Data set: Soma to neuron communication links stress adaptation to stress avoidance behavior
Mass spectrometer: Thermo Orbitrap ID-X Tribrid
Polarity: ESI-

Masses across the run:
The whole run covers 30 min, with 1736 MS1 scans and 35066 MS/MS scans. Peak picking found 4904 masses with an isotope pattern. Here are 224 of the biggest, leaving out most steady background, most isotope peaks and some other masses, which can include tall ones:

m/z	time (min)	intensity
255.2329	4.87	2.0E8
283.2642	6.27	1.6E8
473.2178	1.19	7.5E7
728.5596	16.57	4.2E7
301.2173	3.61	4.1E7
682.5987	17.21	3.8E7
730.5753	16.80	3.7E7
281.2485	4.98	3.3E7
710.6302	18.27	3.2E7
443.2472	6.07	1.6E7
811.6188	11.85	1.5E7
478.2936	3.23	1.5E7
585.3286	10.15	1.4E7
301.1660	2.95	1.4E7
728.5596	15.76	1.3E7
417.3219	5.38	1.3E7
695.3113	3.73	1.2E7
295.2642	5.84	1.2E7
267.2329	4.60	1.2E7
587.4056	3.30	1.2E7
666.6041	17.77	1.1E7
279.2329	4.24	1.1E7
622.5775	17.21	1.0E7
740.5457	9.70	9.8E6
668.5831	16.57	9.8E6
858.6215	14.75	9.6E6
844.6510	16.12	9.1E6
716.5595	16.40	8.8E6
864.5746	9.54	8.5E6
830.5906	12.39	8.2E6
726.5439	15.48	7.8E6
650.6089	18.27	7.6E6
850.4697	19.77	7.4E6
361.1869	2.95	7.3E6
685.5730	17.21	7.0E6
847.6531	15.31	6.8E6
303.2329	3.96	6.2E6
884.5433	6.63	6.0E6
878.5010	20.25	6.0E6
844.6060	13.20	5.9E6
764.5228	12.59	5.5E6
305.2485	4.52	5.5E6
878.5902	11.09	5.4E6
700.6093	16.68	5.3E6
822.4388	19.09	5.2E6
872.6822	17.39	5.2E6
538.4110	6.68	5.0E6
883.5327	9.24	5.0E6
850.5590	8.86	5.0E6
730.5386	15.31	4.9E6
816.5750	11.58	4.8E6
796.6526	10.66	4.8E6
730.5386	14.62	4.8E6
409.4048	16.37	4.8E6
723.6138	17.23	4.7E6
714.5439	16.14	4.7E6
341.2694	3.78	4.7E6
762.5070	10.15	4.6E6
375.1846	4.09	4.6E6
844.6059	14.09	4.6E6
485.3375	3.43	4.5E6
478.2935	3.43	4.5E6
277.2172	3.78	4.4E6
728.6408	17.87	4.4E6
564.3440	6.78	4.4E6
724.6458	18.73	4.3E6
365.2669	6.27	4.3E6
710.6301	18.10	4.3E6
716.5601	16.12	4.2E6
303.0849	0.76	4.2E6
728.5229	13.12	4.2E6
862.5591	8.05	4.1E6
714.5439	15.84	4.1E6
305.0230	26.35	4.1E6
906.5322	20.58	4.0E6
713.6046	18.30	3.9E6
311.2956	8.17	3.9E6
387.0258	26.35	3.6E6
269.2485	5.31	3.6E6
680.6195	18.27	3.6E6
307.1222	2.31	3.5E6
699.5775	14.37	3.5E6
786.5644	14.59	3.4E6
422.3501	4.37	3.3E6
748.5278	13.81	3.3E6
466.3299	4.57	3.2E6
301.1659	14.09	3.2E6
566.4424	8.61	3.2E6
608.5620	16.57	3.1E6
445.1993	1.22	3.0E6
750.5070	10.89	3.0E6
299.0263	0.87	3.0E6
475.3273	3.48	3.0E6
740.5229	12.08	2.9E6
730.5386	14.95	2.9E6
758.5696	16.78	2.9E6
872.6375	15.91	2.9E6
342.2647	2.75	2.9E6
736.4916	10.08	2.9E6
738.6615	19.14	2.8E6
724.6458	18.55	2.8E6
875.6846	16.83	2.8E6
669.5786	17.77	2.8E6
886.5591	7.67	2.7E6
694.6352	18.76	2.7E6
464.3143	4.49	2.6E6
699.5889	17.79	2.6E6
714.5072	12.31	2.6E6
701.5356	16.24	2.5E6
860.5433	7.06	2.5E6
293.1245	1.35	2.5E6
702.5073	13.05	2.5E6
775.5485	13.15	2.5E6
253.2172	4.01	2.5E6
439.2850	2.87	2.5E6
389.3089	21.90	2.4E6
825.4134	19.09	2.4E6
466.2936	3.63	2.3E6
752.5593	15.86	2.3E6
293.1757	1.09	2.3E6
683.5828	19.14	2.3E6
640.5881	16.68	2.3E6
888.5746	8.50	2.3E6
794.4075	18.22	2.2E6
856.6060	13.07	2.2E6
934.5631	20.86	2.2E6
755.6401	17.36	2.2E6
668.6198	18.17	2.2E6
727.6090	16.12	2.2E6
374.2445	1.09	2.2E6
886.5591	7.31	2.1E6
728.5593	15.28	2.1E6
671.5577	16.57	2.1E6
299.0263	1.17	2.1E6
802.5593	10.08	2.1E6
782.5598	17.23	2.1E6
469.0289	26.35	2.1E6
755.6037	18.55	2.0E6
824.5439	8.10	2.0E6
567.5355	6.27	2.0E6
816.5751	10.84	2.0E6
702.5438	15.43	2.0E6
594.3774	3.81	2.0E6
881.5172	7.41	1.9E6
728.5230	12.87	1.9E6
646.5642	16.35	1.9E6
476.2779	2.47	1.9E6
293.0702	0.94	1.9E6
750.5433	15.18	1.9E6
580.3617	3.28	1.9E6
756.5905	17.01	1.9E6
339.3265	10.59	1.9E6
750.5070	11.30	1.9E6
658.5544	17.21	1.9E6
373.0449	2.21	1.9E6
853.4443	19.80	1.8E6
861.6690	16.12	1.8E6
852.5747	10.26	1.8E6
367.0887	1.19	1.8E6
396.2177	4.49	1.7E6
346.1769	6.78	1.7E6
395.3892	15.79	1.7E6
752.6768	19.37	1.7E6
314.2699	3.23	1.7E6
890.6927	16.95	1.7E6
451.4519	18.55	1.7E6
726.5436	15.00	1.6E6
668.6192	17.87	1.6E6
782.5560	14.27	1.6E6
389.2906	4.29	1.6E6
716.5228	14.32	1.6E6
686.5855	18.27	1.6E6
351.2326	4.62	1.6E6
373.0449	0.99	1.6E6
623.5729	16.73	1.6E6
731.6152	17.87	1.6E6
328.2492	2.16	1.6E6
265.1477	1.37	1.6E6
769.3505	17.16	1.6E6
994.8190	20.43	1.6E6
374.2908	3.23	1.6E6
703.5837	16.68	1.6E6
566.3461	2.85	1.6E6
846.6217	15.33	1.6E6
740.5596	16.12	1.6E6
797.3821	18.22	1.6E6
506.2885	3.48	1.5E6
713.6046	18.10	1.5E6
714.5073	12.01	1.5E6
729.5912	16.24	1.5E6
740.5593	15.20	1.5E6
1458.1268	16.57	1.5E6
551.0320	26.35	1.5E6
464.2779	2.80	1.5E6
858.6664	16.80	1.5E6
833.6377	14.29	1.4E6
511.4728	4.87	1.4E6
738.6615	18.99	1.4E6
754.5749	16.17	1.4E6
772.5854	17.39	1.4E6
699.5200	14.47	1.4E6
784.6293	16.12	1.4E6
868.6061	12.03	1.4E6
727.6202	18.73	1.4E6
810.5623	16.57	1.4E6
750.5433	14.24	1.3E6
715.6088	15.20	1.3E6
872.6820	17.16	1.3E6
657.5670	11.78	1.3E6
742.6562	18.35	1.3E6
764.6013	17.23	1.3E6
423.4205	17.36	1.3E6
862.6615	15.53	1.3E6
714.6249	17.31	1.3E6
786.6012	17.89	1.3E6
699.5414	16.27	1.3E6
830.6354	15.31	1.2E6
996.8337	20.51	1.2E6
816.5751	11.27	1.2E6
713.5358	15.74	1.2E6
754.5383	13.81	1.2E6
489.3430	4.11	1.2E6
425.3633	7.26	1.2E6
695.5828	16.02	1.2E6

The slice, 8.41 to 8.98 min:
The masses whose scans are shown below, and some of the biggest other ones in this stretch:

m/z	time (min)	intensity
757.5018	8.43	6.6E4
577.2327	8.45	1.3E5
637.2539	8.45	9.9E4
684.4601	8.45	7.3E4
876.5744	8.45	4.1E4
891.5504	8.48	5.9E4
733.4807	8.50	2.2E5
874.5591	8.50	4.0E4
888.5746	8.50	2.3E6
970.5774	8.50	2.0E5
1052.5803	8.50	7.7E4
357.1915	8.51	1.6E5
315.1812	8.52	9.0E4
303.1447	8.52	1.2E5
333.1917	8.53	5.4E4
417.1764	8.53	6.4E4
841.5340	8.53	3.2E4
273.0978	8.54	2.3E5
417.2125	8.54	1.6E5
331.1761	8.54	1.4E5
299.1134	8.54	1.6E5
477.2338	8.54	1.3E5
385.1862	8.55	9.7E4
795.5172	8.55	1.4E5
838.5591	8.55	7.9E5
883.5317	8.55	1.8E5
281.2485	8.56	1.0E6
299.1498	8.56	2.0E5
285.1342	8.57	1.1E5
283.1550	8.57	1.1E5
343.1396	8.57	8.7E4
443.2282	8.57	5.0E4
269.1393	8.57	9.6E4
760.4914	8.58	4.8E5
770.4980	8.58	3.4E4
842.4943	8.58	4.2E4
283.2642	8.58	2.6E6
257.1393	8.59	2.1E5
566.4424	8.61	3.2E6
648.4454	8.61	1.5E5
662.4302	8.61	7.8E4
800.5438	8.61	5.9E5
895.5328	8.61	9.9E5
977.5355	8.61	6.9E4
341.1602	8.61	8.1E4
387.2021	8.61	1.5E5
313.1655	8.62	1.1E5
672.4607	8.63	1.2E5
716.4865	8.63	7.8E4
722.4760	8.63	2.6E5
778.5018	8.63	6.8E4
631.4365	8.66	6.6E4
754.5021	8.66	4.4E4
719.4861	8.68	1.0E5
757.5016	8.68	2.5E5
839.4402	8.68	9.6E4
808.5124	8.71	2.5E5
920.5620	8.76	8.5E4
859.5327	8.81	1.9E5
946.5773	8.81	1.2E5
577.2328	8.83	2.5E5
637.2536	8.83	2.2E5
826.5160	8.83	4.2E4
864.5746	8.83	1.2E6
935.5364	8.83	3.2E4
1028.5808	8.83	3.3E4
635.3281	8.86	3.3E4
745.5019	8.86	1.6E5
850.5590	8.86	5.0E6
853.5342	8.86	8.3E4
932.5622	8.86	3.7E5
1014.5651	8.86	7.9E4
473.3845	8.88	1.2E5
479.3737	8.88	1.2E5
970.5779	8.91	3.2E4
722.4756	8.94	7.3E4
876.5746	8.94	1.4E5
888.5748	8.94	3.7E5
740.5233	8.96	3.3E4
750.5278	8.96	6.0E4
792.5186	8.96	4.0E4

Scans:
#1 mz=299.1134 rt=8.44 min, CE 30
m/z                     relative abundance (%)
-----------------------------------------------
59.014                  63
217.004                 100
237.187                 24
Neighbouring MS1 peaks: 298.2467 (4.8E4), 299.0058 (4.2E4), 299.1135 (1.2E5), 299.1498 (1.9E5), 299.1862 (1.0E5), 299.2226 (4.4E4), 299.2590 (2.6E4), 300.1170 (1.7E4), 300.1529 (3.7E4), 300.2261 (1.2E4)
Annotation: Best ion formula, uncertain: C14H19O7-. A better scan would help confirm this. The spectrum may be mixed.

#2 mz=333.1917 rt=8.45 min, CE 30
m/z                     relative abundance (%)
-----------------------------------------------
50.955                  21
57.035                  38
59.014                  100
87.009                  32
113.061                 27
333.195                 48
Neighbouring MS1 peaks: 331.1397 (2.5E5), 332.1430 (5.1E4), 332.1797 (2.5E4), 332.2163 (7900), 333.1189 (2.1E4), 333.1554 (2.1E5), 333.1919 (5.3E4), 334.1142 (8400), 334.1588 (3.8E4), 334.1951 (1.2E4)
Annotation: Best ion formula, uncertain: C16H29O7-. A better scan would help confirm this. The spectrum may be mixed.
Peak assignments:
  333.195 = C16H29O7- (precursor)
  113.061 = C6H9O2-
  87.009 = C3H3O3-
  59.014 = C2H3O2-
  57.035 = C3H5O-

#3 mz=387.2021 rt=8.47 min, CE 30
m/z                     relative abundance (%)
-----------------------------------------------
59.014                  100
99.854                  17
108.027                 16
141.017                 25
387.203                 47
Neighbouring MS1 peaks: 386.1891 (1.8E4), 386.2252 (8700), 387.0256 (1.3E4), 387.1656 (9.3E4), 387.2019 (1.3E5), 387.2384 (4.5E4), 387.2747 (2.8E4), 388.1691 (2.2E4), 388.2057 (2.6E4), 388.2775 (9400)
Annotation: Best ion formula, uncertain: C19H31O8-. The spectrum may be mixed.
Peak assignments:
  387.203 = C19H31O8- (precursor)
  59.014 = C2H3O2-

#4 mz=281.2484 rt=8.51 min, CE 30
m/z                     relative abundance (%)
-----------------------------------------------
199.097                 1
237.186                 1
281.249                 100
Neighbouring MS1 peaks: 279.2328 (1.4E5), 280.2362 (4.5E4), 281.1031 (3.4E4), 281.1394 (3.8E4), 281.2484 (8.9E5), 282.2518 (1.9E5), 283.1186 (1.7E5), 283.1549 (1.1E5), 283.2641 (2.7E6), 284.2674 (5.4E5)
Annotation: Best ion formula, uncertain: C18H33O2-. A better scan would help confirm this.
Peak assignments:
  281.249 = C18H33O2- (precursor)
  237.186 = C15H25O2- (loss of C3H8)

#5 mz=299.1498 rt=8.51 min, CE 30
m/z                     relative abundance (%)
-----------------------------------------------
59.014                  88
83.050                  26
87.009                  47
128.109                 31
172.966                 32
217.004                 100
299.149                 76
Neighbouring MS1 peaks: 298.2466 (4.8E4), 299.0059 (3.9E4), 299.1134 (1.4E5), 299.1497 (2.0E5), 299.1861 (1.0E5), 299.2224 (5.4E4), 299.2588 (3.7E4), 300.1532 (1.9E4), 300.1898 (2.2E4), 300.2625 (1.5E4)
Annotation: Best ion formula, uncertain: C15H23O6-. A better scan would help confirm this. The spectrum may be mixed.

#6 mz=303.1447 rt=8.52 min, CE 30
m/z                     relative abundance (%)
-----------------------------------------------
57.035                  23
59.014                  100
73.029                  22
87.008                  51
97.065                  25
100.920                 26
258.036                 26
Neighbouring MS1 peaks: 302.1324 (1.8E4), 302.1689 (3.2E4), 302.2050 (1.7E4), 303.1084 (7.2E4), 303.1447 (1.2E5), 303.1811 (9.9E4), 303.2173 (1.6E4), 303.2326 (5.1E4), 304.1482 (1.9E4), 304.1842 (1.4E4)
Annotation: Best ion formula, uncertain: C14H23O7-. The spectrum may be mixed.
Peak assignments:
  97.065 = C6H9O-
  87.008 = C3H3O3-
  73.029 = C3H5O2-
  59.014 = C2H3O2-
  57.035 = C3H5O-

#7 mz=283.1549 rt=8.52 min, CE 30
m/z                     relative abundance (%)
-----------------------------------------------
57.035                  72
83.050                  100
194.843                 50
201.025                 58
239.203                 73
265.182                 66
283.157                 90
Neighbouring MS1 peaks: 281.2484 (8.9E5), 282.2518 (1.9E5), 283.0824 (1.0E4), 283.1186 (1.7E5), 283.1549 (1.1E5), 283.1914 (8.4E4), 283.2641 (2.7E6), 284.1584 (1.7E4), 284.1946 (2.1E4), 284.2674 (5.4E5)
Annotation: The ion is C15H23O5-. A better scan would help confirm this. The spectrum may be mixed.

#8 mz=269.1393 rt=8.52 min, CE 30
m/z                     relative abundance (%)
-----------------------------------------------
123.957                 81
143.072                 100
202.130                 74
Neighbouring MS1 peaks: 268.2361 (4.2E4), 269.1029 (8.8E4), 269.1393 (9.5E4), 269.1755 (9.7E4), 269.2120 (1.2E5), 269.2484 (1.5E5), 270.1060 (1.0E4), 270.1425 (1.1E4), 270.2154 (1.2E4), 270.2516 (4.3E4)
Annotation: Best ion formula, uncertain: C14H21O5-. The spectrum may be mixed.

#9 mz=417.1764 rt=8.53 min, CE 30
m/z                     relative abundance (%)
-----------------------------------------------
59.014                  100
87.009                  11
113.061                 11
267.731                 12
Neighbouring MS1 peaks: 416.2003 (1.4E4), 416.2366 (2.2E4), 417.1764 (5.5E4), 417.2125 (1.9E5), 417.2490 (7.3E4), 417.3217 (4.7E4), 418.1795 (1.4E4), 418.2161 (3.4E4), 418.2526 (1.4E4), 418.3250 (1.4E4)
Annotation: The ion is C19H29O10-.
Peak assignments:
  113.061 = C6H9O2-
  87.009 = C3H3O3-
  59.014 = C2H3O2-

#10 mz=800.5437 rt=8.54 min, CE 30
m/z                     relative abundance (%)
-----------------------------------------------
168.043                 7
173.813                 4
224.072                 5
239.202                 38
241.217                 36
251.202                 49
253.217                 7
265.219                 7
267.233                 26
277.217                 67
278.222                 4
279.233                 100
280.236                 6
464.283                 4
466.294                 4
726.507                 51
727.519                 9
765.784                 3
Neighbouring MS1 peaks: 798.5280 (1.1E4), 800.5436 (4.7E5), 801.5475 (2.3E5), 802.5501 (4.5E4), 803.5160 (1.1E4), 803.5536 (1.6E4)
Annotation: Fragments are those of a phosphatidylcholine. Mass fits PC 33:3, C41H76NO8P, as [M+CH3COO]-.
Peak assignments:
  726.507 = C40H73NO8P- (loss of C3H6O2)
  466.294 = C22H45NO7P-
  279.233 = C18H31O2-
  277.217 = C18H29O2-
  267.233 = C17H31O2-
  253.217 = C16H29O2-
  251.202 = C16H27O2-
  241.217 = C15H29O2-
  239.202 = C15H27O2-
  224.072 = C14H10NO2-
  168.043 = C4H11NO4P-

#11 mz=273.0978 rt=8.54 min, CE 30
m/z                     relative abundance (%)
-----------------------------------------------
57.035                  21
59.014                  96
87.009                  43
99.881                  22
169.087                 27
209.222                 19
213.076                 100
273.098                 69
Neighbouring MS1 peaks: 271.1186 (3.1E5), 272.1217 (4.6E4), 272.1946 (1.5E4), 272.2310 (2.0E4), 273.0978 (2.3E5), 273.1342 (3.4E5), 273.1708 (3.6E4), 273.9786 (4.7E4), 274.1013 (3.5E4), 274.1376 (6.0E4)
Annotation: The ion is C12H17O7-.
Peak assignments:
  273.098 = C12H17O7- (precursor)
  213.076 = C10H13O5- (loss of C2H4O2)
  169.087 = C9H13O3-
  87.009 = C3H3O3-
  59.014 = C2H3O2-
  57.035 = C3H5O-

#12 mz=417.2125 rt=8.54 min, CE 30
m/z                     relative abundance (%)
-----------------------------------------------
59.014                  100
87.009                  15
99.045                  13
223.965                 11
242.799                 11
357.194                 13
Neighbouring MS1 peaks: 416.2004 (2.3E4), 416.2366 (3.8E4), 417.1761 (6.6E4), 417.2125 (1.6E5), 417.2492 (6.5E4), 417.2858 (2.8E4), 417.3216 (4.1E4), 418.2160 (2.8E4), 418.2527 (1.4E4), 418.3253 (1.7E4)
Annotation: The ion is C20H33O9-.
Peak assignments:
  99.045 = C5H7O2-
  87.009 = C3H3O3-
  59.014 = C2H3O2-

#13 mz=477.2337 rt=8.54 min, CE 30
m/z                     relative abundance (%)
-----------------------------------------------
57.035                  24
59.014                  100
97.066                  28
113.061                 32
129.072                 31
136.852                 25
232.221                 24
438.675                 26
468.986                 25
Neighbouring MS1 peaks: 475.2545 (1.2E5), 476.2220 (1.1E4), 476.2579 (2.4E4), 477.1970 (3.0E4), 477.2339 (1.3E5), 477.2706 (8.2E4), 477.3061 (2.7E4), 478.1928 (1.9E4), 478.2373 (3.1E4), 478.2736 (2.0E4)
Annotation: Best ion formula, uncertain: C22H37O11-. The spectrum may be mixed.
Peak assignments:
  113.061 = C6H9O2-
  97.066 = C6H9O-
  59.014 = C2H3O2-
  57.035 = C3H5O-

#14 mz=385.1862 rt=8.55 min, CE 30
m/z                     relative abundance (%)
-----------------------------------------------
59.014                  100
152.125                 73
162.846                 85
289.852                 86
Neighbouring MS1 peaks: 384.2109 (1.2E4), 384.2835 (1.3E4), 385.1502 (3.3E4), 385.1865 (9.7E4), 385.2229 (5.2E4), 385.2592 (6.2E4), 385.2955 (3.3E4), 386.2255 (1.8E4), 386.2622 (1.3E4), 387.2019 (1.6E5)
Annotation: Best ion formula, uncertain: C19H29O8-. Much of the strong signal is not assigned to this ion. The spectrum may be mixed.

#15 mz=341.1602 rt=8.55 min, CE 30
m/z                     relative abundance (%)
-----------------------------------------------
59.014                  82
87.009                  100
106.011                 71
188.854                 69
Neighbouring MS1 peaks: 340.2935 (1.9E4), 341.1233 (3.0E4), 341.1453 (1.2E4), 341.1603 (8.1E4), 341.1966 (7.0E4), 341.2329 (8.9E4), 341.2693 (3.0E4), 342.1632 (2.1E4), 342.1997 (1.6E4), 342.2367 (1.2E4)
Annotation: The ion is C17H25O7-.
Peak assignments:
  87.009 = C3H3O3-
  59.014 = C2H3O2-

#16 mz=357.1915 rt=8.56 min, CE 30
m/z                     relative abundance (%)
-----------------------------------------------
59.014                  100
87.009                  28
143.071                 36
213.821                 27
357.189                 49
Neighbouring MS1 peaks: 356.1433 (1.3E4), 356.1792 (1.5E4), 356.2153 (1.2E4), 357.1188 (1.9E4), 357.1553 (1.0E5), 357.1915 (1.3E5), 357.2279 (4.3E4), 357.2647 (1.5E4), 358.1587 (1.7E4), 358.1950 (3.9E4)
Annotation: The ion is C18H29O7-.
Peak assignments:
  357.189 = C18H29O7- (precursor)
  143.071 = C7H11O3-
  87.009 = C3H3O3-
  59.014 = C2H3O2-

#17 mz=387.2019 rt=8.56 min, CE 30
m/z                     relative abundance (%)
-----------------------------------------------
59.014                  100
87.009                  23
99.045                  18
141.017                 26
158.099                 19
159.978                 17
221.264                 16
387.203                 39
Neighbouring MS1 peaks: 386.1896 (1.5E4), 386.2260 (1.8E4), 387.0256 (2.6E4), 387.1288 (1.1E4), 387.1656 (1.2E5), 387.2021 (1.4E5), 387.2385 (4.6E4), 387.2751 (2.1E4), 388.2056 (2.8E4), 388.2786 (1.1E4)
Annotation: Best ion formula, uncertain: C19H31O8-. The spectrum may be mixed.
Peak assignments:
  387.203 = C19H31O8- (precursor)
  99.045 = C5H7O2-
  87.009 = C3H3O3-
  59.014 = C2H3O2-

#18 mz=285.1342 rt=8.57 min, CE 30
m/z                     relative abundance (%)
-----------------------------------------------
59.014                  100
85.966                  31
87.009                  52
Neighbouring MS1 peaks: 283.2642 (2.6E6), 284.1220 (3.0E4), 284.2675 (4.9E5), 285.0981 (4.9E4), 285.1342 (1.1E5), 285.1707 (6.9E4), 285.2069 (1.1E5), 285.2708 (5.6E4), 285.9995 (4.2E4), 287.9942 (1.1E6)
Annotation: Likely formula C14H22O6 ([M-H]-, ion C14H21O6-). The spectrum may be mixed.
Peak assignments:
  87.009 = C3H3O3-
  59.014 = C2H3O2-

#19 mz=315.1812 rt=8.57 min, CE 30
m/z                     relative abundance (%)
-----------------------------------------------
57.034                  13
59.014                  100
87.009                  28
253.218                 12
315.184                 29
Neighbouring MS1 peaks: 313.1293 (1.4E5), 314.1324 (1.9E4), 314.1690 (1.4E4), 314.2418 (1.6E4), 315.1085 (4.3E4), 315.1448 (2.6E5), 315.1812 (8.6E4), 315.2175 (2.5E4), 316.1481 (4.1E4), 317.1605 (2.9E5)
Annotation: The ion is C16H27O6-.
Peak assignments:
  315.184 = C16H27O6- (precursor)
  87.009 = C3H3O3-
  59.014 = C2H3O2-
  57.034 = C3H5O-

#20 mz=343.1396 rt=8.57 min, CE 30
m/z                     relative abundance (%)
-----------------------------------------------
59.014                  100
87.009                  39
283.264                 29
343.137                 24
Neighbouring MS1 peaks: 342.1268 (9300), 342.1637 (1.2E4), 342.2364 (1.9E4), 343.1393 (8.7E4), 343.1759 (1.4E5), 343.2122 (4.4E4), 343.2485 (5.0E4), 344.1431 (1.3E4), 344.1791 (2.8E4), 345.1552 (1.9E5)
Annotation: Best ion formula, uncertain: C16H23O8-. A better scan would help confirm this. The spectrum may be mixed.
Peak assignments:
  343.137 = C16H23O8- (precursor)
  87.009 = C3H3O3-
  59.014 = C2H3O2-

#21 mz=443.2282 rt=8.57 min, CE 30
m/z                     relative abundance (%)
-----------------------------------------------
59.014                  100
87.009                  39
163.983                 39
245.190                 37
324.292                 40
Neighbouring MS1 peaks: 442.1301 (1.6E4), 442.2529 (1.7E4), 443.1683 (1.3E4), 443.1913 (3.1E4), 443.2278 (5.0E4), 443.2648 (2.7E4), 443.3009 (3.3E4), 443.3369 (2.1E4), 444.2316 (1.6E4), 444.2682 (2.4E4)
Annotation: Best ion formula, uncertain: C22H35O9-. Another ion of the same compound would help confirm this. The spectrum may be mixed.
Peak assignments:
  245.190 = C17H25O-
  87.009 = C3H3O3-
  59.014 = C2H3O2-

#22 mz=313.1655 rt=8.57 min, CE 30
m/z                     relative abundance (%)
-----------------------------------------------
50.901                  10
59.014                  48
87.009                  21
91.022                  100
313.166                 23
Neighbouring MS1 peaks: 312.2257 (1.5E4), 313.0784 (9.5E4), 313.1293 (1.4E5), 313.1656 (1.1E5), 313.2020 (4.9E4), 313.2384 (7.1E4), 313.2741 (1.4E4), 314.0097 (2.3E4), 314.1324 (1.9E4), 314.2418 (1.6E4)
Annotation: Best ion formula, uncertain: C16H25O6-. A better scan would help confirm this. The spectrum may be mixed.

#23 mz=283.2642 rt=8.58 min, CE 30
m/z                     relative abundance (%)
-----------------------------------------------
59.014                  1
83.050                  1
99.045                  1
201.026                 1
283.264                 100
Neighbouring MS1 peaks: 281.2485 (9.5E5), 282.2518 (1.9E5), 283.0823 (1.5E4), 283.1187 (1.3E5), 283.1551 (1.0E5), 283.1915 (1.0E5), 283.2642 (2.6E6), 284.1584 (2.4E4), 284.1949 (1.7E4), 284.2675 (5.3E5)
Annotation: The ion is C18H35O2-.
Peak assignments:
  283.264 = C18H35O2- (precursor)
  99.045 = C5H7O2-
  83.050 = C5H7O-
  59.014 = C2H3O2-
Structure candidates for C18H36O2 [M-H]-, most likely first:
  0.04 7-methyl-2-(3-methylhexyl)decanoic acid, CCCC(C)CCCCC(CCC(C)CCC)C(=O)O
  0.04 2,14-dimethyl-hexadecanoic acid, CCC(C)CCCCCCCCCCCC(C)C(=O)O
  0.92 none of these

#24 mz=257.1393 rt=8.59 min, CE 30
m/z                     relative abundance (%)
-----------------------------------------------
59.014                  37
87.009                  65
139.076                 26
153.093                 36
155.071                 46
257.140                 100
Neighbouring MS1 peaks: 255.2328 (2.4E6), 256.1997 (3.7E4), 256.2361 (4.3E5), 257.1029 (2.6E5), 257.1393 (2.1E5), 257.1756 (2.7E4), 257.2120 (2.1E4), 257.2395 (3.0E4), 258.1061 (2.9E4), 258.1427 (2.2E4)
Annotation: The ion is C13H21O5-.
Peak assignments:
  257.140 = C13H21O5- (precursor)
  155.071 = C8H11O3-
  153.093 = C9H13O2-
  139.076 = C8H11O2-
  87.009 = C3H3O3-
  59.014 = C2H3O2-
Structure candidates for C13H22O5 [M-H]-, most likely first:
  0.18 3,7-dihydroxy-4,8-dimethyl-5-oxoundec-10-enoic acid, C=CCC(C)C(O)CC(=O)C(C)C(O)CC(=O)O
  0.82 none of these

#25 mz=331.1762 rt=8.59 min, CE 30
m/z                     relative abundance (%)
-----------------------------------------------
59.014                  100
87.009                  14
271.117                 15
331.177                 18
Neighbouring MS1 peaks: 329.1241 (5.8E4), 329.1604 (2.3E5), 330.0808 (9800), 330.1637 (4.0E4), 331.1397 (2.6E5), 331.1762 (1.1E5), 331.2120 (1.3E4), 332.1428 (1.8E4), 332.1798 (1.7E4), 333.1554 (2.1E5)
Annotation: The ion is C16H27O7-.
Peak assignments:
  331.177 = C16H27O7- (precursor)
  87.009 = C3H3O3-
  59.014 = C2H3O2-

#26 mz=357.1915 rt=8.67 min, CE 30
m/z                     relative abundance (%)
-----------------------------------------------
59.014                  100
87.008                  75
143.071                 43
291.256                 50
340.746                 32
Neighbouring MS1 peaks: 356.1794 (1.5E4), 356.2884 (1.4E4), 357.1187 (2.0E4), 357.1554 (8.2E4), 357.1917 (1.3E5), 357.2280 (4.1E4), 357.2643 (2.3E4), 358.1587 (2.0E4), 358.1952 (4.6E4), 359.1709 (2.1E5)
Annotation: The ion is C18H29O7-.
Peak assignments:
  143.071 = C7H11O3-
  87.008 = C3H3O3-
  59.014 = C2H3O2-

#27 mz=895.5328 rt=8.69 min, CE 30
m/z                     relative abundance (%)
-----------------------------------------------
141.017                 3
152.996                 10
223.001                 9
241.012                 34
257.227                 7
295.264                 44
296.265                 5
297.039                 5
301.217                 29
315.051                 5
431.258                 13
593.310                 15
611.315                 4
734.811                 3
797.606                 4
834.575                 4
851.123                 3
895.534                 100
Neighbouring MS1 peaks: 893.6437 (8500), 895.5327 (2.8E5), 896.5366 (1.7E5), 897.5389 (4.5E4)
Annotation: PI 19:1_20:5, C48H81O13P, [M-H]-; phosphatidylinositol by its class-specific fragments. Double-bond positions are not determined.
Peak assignments:
  895.534 = C48H80O13P- (precursor)
  593.310 = C28H50O11P-
  431.258 = C29H35O3-
  315.051 = C16H11O7-
  301.217 = C20H29O2-
  297.039 = C9H14O9P-
  295.264 = C19H35O2-
  257.227 = C19H29-
  241.012 = C6H10O8P-
  223.001 = C6H8O7P-
  152.996 = C3H6O5P-

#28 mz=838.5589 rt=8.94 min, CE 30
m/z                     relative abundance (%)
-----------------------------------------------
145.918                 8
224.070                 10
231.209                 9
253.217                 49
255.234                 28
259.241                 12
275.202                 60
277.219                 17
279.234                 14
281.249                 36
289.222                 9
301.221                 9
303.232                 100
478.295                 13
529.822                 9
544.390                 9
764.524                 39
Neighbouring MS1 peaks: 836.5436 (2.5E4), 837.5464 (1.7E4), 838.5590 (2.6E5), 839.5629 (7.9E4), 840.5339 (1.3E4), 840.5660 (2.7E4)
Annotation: PC 36:5, C44H78NO8P, [M+CH3COO]-; phosphatidylcholine by its class-specific fragments.
Peak assignments:
  764.524 = C43H75NO8P- (loss of C3H6O2)
  478.295 = C23H45NO7P-
  303.232 = C20H31O2-
  281.249 = C18H33O2-
  275.202 = C18H27O2-
  255.234 = C16H31O2-
  253.217 = C16H29O2-
  224.070 = C7H15NO5P-

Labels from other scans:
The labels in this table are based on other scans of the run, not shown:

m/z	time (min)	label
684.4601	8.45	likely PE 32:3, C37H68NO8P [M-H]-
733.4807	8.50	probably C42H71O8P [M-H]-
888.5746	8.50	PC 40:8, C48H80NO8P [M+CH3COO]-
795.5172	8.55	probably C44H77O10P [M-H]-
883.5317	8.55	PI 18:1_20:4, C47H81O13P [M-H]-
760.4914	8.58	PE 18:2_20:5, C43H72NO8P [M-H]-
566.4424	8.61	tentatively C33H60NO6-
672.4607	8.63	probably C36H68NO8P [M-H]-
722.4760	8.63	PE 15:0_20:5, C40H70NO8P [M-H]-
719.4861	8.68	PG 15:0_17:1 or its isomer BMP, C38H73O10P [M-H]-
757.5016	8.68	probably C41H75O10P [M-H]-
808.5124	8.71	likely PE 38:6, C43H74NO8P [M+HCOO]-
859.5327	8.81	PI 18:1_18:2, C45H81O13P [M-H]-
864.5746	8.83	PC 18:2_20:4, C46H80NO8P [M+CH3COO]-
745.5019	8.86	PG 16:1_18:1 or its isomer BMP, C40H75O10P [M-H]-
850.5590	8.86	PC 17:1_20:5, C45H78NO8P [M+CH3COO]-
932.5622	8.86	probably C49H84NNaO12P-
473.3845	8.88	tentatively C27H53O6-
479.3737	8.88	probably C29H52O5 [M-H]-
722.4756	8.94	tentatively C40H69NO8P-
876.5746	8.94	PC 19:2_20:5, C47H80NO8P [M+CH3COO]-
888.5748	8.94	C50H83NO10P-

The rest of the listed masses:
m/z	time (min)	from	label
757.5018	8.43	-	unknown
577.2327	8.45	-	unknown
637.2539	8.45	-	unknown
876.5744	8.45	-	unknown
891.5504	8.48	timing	probably [M+NO3]- of the molecule that gives 888.5746 (PC 40:8)
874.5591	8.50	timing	probably [M+HCOO]- of the molecule that gives 888.5746 (PC 40:8)
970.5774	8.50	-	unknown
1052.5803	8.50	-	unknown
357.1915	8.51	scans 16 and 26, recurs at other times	C18H29O7- (perhaps background, or a peak's tail)
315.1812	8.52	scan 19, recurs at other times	C16H27O6- (perhaps background, or a peak's tail)
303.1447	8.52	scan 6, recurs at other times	tentatively C14H23O7- (the spectrum may be mixed) (perhaps background, or a peak's tail)
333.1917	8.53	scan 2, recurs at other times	tentatively C16H29O7- (the spectrum may be mixed) (perhaps background, or a peak's tail)
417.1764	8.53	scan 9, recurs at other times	C19H29O10- (perhaps background, or a peak's tail)
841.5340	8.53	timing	probably [M+NO3]- of the molecule that gives 838.5591 (PC 36:5)
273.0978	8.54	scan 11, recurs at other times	C12H17O7- (perhaps background, or a peak's tail)
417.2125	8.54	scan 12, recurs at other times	C20H33O9- (perhaps background, or a peak's tail)
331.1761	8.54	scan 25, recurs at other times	C16H27O7- (perhaps background, or a peak's tail)
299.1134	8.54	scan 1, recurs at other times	tentatively C14H19O7- (the spectrum may be mixed) (perhaps background, or a peak's tail)
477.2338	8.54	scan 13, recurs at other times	tentatively C22H37O11- (the spectrum may be mixed) (perhaps background, or a peak's tail)
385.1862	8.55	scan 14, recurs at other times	tentatively C19H29O8- (the spectrum may be mixed) (perhaps background, or a peak's tail)
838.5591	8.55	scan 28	PC 36:5, C44H78NO8P [M+CH3COO]-
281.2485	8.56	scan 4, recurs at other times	tentatively C18H33O2- (perhaps background, or a peak's tail)
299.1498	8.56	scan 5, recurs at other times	tentatively C15H23O6- (the spectrum may be mixed) (perhaps background, or a peak's tail)
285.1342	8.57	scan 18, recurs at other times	probably C14H22O6 [M-H]- (the spectrum may be mixed) (perhaps background, or a peak's tail)
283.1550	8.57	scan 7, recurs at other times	probably C15H23O5- (the spectrum may be mixed) (perhaps background, or a peak's tail)
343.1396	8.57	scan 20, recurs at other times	tentatively C16H23O8- (the spectrum may be mixed) (perhaps background, or a peak's tail)
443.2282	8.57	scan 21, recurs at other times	tentatively C22H35O9- (the spectrum may be mixed) (perhaps background, or a peak's tail)
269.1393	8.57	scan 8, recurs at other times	tentatively C14H21O5- (the spectrum may be mixed) (perhaps background, or a peak's tail)
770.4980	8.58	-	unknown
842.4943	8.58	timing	probably [M-H+CH3COONa]- of the molecule that gives 760.4914 (PE 18:2_20:5)
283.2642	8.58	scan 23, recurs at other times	C18H35O2- (perhaps background, or a peak's tail)
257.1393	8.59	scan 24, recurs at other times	C13H21O5- (perhaps background, or a peak's tail)
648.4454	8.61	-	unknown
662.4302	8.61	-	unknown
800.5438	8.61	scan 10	PC 33:3, C41H76NO8P [M+CH3COO]-
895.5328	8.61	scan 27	PI 19:1_20:5, C48H81O13P [M-H]-
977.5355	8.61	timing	probably [M-H+CH3COONa]- of the molecule that gives 895.5328 (PI 19:1_20:5)
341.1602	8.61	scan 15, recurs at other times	C17H25O7- (perhaps background, or a peak's tail)
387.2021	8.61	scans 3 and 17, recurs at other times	tentatively C19H31O8- (the spectrum may be mixed) (perhaps background, or a peak's tail)
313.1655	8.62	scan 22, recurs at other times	tentatively C16H25O6- (the spectrum may be mixed) (perhaps background, or a peak's tail)
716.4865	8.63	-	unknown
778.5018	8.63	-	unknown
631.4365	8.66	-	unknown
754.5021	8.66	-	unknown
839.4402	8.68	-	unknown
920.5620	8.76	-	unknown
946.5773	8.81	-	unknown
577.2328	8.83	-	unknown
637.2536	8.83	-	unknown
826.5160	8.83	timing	probably [M+Cl]- of the molecule that gives 850.5590 (PC 17:1_20:5)
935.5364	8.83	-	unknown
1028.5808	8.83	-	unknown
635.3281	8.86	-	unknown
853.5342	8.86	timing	probably [M+NO3]- of the molecule that gives 850.5590 (PC 17:1_20:5)
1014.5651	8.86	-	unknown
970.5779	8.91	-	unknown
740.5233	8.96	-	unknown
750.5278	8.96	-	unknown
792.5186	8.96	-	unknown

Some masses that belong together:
- At 8.50 min, 3 masses probably come from one molecule, PC 40:8 (C48H80NO8P): 888.5746 [M+CH3COO]-, 874.5591 [M+HCOO]- and 891.5504 [M+NO3]-.
- At 8.55 min, 2 masses probably come from one molecule, PC 36:5 (C44H78NO8P): 838.5591 [M+CH3COO]- and 841.5340 [M+NO3]-.
- At 8.58 min, 2 masses probably come from one molecule, PE 18:2_20:5 (C43H72NO8P): 760.4914 [M-H]- and 842.4943 [M-H+CH3COONa]-.
- At 8.61 min, 2 masses probably come from one molecule, PI 19:1_20:5 (C48H81O13P): 895.5328 [M-H]- and 977.5355 [M-H+CH3COONa]-.
- At 8.86 min, 3 masses probably come from one molecule, PC 17:1_20:5 (C45H78NO8P): 850.5590 [M+CH3COO]-, 826.5160 [M+Cl]- and 853.5342 [M+NO3]-.